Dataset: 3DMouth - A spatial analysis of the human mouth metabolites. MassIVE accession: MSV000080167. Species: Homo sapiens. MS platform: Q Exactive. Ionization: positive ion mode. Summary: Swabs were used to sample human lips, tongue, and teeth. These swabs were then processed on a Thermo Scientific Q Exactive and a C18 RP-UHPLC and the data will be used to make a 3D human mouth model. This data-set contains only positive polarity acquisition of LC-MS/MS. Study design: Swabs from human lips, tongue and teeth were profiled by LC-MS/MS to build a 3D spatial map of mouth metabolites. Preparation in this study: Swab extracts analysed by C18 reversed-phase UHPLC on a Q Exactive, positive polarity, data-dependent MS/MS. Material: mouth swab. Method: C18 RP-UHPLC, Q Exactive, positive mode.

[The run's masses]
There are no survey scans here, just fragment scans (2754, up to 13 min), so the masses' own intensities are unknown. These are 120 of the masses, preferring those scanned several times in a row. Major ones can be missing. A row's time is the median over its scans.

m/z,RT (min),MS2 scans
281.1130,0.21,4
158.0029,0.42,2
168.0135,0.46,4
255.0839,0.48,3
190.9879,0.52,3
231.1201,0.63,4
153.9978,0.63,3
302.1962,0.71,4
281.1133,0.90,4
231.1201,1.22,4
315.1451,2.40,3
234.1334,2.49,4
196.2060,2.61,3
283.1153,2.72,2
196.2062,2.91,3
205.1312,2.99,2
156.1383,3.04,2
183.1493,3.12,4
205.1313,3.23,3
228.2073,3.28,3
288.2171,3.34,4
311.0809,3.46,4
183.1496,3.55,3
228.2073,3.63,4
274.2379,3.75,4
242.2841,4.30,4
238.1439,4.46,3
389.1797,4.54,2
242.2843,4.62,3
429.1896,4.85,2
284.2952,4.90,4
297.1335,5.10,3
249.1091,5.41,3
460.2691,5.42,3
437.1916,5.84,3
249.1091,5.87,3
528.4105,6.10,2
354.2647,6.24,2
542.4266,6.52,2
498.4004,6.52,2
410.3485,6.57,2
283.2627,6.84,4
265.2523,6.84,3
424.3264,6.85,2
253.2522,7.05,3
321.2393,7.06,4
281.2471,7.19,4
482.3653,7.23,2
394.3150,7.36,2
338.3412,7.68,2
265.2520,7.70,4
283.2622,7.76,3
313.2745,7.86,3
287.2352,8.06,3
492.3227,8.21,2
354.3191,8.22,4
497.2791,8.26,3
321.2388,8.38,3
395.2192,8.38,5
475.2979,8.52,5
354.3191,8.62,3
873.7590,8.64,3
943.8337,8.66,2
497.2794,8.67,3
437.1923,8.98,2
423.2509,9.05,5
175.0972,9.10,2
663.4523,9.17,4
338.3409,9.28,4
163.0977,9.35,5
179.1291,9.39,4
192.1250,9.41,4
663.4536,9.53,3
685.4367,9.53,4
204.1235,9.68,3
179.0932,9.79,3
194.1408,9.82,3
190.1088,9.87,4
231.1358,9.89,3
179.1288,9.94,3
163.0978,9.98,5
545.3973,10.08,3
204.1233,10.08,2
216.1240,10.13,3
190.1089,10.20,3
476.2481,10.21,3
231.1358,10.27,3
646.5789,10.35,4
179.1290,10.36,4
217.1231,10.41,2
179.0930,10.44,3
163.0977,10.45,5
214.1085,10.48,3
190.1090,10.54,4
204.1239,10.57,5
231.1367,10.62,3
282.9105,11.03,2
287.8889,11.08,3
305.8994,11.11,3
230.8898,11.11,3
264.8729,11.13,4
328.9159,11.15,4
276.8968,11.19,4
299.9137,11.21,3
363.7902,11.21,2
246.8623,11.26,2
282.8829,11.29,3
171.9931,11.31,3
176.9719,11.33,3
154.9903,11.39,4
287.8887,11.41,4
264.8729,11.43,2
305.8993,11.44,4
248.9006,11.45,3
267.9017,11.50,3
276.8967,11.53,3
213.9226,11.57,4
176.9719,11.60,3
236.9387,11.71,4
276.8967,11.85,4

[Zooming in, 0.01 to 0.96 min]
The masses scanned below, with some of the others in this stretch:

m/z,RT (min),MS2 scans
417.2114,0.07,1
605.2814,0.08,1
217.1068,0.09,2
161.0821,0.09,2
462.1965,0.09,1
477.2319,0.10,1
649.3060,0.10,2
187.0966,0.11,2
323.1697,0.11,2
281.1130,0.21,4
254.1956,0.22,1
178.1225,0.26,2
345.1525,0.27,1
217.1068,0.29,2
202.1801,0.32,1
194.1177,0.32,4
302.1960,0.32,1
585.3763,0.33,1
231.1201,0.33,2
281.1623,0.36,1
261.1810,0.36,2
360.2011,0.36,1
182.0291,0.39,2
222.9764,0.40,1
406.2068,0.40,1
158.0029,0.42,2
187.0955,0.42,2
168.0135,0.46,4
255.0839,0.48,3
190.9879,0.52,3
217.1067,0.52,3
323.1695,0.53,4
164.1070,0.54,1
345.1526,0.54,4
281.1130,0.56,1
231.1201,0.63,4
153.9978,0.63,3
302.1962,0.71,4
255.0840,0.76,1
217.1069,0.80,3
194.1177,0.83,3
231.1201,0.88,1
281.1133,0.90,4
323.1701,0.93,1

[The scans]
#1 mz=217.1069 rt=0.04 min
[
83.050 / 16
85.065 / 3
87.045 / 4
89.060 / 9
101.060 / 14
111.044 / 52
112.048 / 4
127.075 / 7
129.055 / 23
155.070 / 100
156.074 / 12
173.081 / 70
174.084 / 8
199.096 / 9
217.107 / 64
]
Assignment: The ion is C10H17O5+. Possibly formed in the source.
Peak assignments:
- 83.050 C5H7O+ loss of C5H10O4
- 87.045 C4H7O2+ loss of C6H10O3
- 89.060 C4H9O2+ loss of C6H8O3
- 101.060 C5H9O2+ loss of C5H8O3
- 111.044 C6H7O2+ loss of C4H10O3
- 127.075 C7H11O2+ loss of C3H6O3
- 129.055 C6H9O3+ loss of C4H8O2
- 155.070 C8H11O3+ loss of C2H6O2
- 173.081 C8H13O4+ loss of C2H4O
- 199.096 C10H15O4+ loss of H2O
- 217.107 C10H17O5+ (precursor)

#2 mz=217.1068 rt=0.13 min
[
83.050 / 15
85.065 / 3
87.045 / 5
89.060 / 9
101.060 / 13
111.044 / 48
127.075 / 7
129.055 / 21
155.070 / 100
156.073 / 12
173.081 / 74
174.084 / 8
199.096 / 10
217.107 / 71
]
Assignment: The ion is C10H17O5+. Possibly formed in the source.
Peak assignments:
- 83.050 C5H7O+ loss of C5H10O4
- 87.045 C4H7O2+ loss of C6H10O3
- 89.060 C4H9O2+ loss of C6H8O3
- 101.060 C5H9O2+ loss of C5H8O3
- 111.044 C6H7O2+ loss of C4H10O3
- 127.075 C7H11O2+ loss of C3H6O3
- 129.055 C6H9O3+ loss of C4H8O2
- 155.070 C8H11O3+ loss of C2H6O2
- 173.081 C8H13O4+ loss of C2H4O
- 199.096 C10H15O4+ loss of H2O
- 217.107 C10H17O5+ (precursor)

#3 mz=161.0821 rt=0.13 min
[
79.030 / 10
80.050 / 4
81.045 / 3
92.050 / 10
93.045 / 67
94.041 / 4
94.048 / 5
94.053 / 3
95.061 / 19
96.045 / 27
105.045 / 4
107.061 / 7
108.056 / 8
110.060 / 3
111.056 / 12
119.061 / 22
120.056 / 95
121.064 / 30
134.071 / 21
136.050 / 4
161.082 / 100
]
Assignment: The ion is C8H9N4+.
Peak assignments:
- 79.030 C4H3N2+ loss of C4H6N2
- 80.050 C5H6N+ loss of C3H3N3
- 92.050 C6H6N+ loss of C2H3N3
- 93.045 C5H5N2+ loss of C3H4N2
- 94.041 C4H4N3+ loss of C4H5N
- 95.061 C5H7N2+ loss of C3H2N2
- 105.045 C6H5N2+ loss of C2H4N2
- 107.061 C6H7N2+ loss of C2H2N2
- 108.056 C5H6N3+ loss of C3H3N
- 119.061 C7H7N2+ loss of CH2N2
- 120.056 C6H6N3+ loss of C2H3N
- 134.071 C7H8N3+ loss of HCN
- 161.082 C8H9N4+ (precursor)

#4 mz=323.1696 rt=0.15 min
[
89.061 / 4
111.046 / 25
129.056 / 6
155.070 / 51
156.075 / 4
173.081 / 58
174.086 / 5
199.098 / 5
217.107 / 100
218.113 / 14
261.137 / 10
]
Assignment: The ion is C14H27O8+. Class: Fatty Acyls.
Peak assignments:
- 111.046 C6H7O2+
- 129.056 C6H9O3+ loss of C8H18O5
- 155.070 C8H11O3+
- 173.081 C8H13O4+ loss of C6H14O4
- 217.107 C10H17O5+ loss of C4H10O3

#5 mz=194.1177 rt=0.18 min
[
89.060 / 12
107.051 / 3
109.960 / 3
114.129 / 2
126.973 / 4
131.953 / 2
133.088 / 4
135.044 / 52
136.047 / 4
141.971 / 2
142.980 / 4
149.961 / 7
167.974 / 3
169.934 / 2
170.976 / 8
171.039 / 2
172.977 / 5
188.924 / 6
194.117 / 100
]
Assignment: The ion is C11H16NO2+.
Peak assignments:
- 107.051 C7H7O+ loss of C4H9NO
- 135.044 C8H7O2+ loss of C3H9N
- 194.117 C11H16NO2+ (precursor)

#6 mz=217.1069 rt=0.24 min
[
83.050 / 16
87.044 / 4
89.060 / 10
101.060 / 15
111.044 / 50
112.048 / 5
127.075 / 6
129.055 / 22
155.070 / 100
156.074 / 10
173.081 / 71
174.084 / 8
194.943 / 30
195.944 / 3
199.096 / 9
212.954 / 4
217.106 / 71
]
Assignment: The ion is C10H17O5+.
Peak assignments:
- 83.050 C5H7O+ loss of C5H10O4
- 89.060 C4H9O2+ loss of C6H8O3
- 101.060 C5H9O2+ loss of C5H8O3
- 111.044 C6H7O2+ loss of C4H10O3
- 127.075 C7H11O2+ loss of C3H6O3
- 129.055 C6H9O3+ loss of C4H8O2
- 155.070 C8H11O3+ loss of C2H6O2
- 173.081 C8H13O4+ loss of C2H4O
- 199.096 C10H15O4+ loss of H2O
- 217.106 C10H17O5+ (precursor)

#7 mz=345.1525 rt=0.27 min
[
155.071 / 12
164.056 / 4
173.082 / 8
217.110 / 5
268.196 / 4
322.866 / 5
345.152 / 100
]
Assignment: The ion is C14H26NaO8+. Class: Fatty Acyls. Another ion of the same compound would help confirm this.
Peak assignments:
- 155.071 C8H11O3+
- 173.082 C8H13O4+ loss of C6H13NaO4
- 217.110 C10H17O5+ loss of C4H9NaO3
- 345.152 C14H26NaO8+ (precursor)

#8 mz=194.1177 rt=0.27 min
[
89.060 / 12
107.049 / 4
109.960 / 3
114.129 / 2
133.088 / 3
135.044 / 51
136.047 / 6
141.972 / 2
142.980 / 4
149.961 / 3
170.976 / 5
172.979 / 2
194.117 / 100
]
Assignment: The ion is C11H16NO2+.
Peak assignments:
- 107.049 C7H7O+ loss of C4H9NO
- 135.044 C8H7O2+ loss of C3H9N
- 194.117 C11H16NO2+ (precursor)

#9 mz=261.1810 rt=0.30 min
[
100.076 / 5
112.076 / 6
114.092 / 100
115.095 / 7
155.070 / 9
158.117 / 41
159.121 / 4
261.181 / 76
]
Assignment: Ion C12H25N2O4+, likely [M+H]+ of C12H24N2O4; structure open.
Possible structures for C12H24N2O4 [M+H]+ (probability):
- [O-][N+]1(CCOCCN2CCOCC2)CCOCC1 (in silico) (12%)
- not listed (88%)
Peak assignments:
- 100.076 C5H10NO+ loss of C7H15NO3
- 112.076 C6H10NO+ loss of C6H15NO3
- 114.092 C6H12NO+ loss of C6H13NO3
- 158.117 C8H16NO2+ loss of C4H9NO2
- 261.181 C12H25N2O4+ (precursor)

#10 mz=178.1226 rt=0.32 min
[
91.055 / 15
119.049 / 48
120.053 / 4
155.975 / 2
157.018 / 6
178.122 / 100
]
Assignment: The ion is C11H16NO+.
Peak assignments:
- 91.055 C7H7+ loss of C4H9NO
- 119.049 C8H7O+ loss of C3H9N
- 178.122 C11H16NO+ (precursor)

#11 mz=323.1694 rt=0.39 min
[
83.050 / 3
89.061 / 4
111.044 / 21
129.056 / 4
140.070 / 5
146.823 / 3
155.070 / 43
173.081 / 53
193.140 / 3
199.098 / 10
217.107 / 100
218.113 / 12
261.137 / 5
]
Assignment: The ion is C14H27O8+. Class: Fatty Acyls.
Peak assignments:
- 111.044 C6H7O2+
- 129.056 C6H9O3+ loss of C8H18O5
- 155.070 C8H11O3+
- 173.081 C8H13O4+ loss of C6H14O4
- 217.107 C10H17O5+ loss of C4H10O3

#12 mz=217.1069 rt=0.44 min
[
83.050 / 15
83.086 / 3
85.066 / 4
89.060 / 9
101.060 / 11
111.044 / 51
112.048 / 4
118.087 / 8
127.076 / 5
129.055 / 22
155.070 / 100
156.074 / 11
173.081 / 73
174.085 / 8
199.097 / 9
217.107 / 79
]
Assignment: The ion is C10H17O5+.
Peak assignments:
- 83.050 C5H7O+ loss of C5H10O4
- 85.066 C5H9O+ loss of C5H8O4
- 89.060 C4H9O2+ loss of C6H8O3
- 101.060 C5H9O2+ loss of C5H8O3
- 111.044 C6H7O2+ loss of C4H10O3
- 127.076 C7H11O2+ loss of C3H6O3
- 129.055 C6H9O3+ loss of C4H8O2
- 155.070 C8H11O3+ loss of C2H6O2
- 173.081 C8H13O4+ loss of C2H4O
- 199.097 C10H15O4+ loss of H2O
- 217.107 C10H17O5+ (precursor)

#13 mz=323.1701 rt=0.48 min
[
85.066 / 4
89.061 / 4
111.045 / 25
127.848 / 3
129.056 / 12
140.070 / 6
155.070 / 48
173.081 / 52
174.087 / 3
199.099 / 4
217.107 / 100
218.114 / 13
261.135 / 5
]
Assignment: The ion is C14H27O8+. Class: Fatty Acyls.
Peak assignments:
- 85.066 C5H9O+
- 89.061 C4H9O2+
- 111.045 C6H7O2+
- 129.056 C6H9O3+ loss of C8H18O5
- 155.070 C8H11O3+
- 173.081 C8H13O4+ loss of C6H14O4
- 217.107 C10H17O5+ loss of C4H10O3
- 261.135 C12H21O6+ loss of C2H6O2

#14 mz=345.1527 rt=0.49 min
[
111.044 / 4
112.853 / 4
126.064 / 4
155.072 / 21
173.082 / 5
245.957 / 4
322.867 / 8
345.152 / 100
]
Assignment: Ion C14H26NaO8+, likely [M+Na]+ of C14H26O8; structure open. Class: Fatty Acyls. Another ion of the same compound would help confirm this.
Peak assignments:
- 111.044 C6H7O2+
- 155.072 C8H11O3+
- 173.082 C8H13O4+ loss of C6H13NaO4
- 345.152 C14H26NaO8+ (precursor)

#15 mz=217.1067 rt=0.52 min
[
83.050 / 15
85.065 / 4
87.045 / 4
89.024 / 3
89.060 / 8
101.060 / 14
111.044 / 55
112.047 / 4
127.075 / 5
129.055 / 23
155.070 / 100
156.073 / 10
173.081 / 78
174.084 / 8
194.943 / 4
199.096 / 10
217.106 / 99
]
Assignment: The ion is C10H17O5+.
Peak assignments:
- 83.050 C5H7O+ loss of C5H10O4
- 85.065 C5H9O+ loss of C5H8O4
- 87.045 C4H7O2+ loss of C6H10O3
- 89.060 C4H9O2+ loss of C6H8O3
- 101.060 C5H9O2+ loss of C5H8O3
- 111.044 C6H7O2+ loss of C4H10O3
- 127.075 C7H11O2+ loss of C3H6O3
- 129.055 C6H9O3+ loss of C4H8O2
- 155.070 C8H11O3+ loss of C2H6O2
- 173.081 C8H13O4+ loss of C2H4O
- 199.096 C10H15O4+ loss of H2O
- 217.106 C10H17O5+ (precursor)

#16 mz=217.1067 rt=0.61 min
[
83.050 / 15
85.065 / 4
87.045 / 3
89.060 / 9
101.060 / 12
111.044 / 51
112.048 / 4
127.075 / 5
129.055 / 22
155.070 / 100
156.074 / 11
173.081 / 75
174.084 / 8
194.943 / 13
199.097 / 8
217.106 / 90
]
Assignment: The ion is C10H17O5+.
Peak assignments:
- 83.050 C5H7O+ loss of C5H10O4
- 89.060 C4H9O2+ loss of C6H8O3
- 101.060 C5H9O2+ loss of C5H8O3
- 111.044 C6H7O2+ loss of C4H10O3
- 127.075 C7H11O2+ loss of C3H6O3
- 129.055 C6H9O3+ loss of C4H8O2
- 155.070 C8H11O3+ loss of C2H6O2
- 173.081 C8H13O4+ loss of C2H4O
- 199.097 C10H15O4+ loss of H2O
- 217.106 C10H17O5+ (precursor)

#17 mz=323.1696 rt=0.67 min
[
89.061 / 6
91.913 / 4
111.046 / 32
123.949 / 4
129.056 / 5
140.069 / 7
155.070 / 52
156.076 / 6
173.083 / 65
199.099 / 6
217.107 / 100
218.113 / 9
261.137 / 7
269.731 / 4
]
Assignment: The ion is C14H27O8+. Class: Fatty Acyls.
Peak assignments:
- 89.061 C4H9O2+
- 111.046 C6H7O2+
- 129.056 C6H9O3+ loss of C8H18O5
- 155.070 C8H11O3+
- 173.083 C8H13O4+ loss of C6H14O4
- 217.107 C10H17O5+ loss of C4H10O3
- 261.137 C12H21O6+ loss of C2H6O2

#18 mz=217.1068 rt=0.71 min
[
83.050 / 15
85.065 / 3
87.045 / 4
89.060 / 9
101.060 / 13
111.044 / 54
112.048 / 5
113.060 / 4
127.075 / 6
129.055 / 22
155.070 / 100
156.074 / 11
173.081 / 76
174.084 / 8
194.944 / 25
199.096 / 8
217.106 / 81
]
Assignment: The ion is C10H17O5+.
Peak assignments:
- 83.050 C5H7O+ loss of C5H10O4
- 89.060 C4H9O2+ loss of C6H8O3
- 101.060 C5H9O2+ loss of C5H8O3
- 111.044 C6H7O2+ loss of C4H10O3
- 127.075 C7H11O2+ loss of C3H6O3
- 129.055 C6H9O3+ loss of C4H8O2
- 155.070 C8H11O3+ loss of C2H6O2
- 173.081 C8H13O4+ loss of C2H4O
- 199.096 C10H15O4+ loss of H2O
- 217.106 C10H17O5+ (precursor)

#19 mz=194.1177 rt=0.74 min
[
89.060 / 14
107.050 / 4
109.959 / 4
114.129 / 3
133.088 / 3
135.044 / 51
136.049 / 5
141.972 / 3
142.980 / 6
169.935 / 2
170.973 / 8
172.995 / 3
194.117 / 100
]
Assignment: The ion is C11H16NO2+.
Peak assignments:
- 107.050 C7H7O+ loss of C4H9NO
- 135.044 C8H7O2+ loss of C3H9N
- 194.117 C11H16NO2+ (precursor)

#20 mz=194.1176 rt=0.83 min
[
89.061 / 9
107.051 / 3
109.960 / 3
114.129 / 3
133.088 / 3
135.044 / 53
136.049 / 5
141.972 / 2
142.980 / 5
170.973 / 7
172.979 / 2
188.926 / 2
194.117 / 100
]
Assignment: The ion is C11H16NO2+.
Peak assignments:
- 107.051 C7H7O+ loss of C4H9NO
- 135.044 C8H7O2+ loss of C3H9N
- 194.117 C11H16NO2+ (precursor)

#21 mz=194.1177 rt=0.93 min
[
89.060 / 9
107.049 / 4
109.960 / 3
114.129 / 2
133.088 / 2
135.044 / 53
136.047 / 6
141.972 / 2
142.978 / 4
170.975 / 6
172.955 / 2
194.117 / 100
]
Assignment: The ion is C11H16NO2+.
Peak assignments:
- 107.049 C7H7O+ loss of C4H9NO
- 135.044 C8H7O2+ loss of C3H9N
- 194.117 C11H16NO2+ (precursor)

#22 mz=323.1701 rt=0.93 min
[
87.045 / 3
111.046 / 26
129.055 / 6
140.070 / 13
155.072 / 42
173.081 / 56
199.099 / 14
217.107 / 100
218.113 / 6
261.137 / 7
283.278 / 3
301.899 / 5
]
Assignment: The ion is C14H27O8+. Class: Fatty Acyls.
Peak assignments:
- 111.046 C6H7O2+
- 129.055 C6H9O3+ loss of C8H18O5
- 155.072 C8H11O3+
- 173.081 C8H13O4+ loss of C6H14O4
- 217.107 C10H17O5+ loss of C4H10O3
- 261.137 C12H21O6+ loss of C2H6O2

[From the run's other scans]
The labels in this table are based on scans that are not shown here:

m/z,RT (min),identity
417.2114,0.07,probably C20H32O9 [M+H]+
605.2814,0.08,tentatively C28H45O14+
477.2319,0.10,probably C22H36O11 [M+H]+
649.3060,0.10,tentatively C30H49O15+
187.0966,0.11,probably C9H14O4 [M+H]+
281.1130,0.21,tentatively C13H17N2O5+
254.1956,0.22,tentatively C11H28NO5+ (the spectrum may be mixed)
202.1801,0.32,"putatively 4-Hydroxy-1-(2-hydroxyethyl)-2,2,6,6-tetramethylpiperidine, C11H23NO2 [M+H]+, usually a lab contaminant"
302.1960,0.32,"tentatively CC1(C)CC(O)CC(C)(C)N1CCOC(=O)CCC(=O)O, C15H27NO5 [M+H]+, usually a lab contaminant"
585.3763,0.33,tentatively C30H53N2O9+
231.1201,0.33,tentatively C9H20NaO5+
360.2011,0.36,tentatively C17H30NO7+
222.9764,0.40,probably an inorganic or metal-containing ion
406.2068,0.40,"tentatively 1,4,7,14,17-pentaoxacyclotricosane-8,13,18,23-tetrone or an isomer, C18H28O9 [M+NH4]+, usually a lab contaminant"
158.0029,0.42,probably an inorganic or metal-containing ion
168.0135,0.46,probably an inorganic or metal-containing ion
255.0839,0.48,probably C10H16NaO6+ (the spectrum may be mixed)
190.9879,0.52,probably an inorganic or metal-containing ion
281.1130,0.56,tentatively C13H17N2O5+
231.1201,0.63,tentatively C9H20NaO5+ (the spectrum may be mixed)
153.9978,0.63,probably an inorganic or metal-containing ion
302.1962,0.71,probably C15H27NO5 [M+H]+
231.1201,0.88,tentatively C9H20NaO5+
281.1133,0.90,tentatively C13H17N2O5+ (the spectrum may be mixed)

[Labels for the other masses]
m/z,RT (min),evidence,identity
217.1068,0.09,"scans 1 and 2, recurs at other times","C10H17O5+ (perhaps background, or a peak's tail)"
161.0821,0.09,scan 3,C8H9N4+
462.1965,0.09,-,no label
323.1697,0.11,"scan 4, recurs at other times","C14H27O8+ (perhaps background, or a peak's tail)"
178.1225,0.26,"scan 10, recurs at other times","C11H16NO+ (perhaps background, or a peak's tail)"
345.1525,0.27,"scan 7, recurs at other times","probably C14H26NaO8+ (perhaps background, or a peak's tail)"
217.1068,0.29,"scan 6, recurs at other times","C10H17O5+ (perhaps background, or a peak's tail)"
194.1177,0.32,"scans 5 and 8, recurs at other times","C11H16NO2+ (perhaps background, or a peak's tail)"
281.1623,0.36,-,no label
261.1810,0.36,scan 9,probably C12H24N2O4 [M+H]+
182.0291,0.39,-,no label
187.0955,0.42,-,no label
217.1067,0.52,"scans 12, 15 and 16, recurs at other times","C10H17O5+ (perhaps background, or a peak's tail)"
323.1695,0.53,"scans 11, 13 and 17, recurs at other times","C14H27O8+ (perhaps background, or a peak's tail)"
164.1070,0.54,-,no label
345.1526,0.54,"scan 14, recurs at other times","probably C14H26O8 [M+Na]+ (perhaps background, or a peak's tail)"
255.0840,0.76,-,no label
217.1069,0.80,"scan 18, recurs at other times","C10H17O5+ (perhaps background, or a peak's tail)"
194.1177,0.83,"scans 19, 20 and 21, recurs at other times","C11H16NO2+ (perhaps background, or a peak's tail)"
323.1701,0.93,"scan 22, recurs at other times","C14H27O8+ (perhaps background, or a peak's tail)"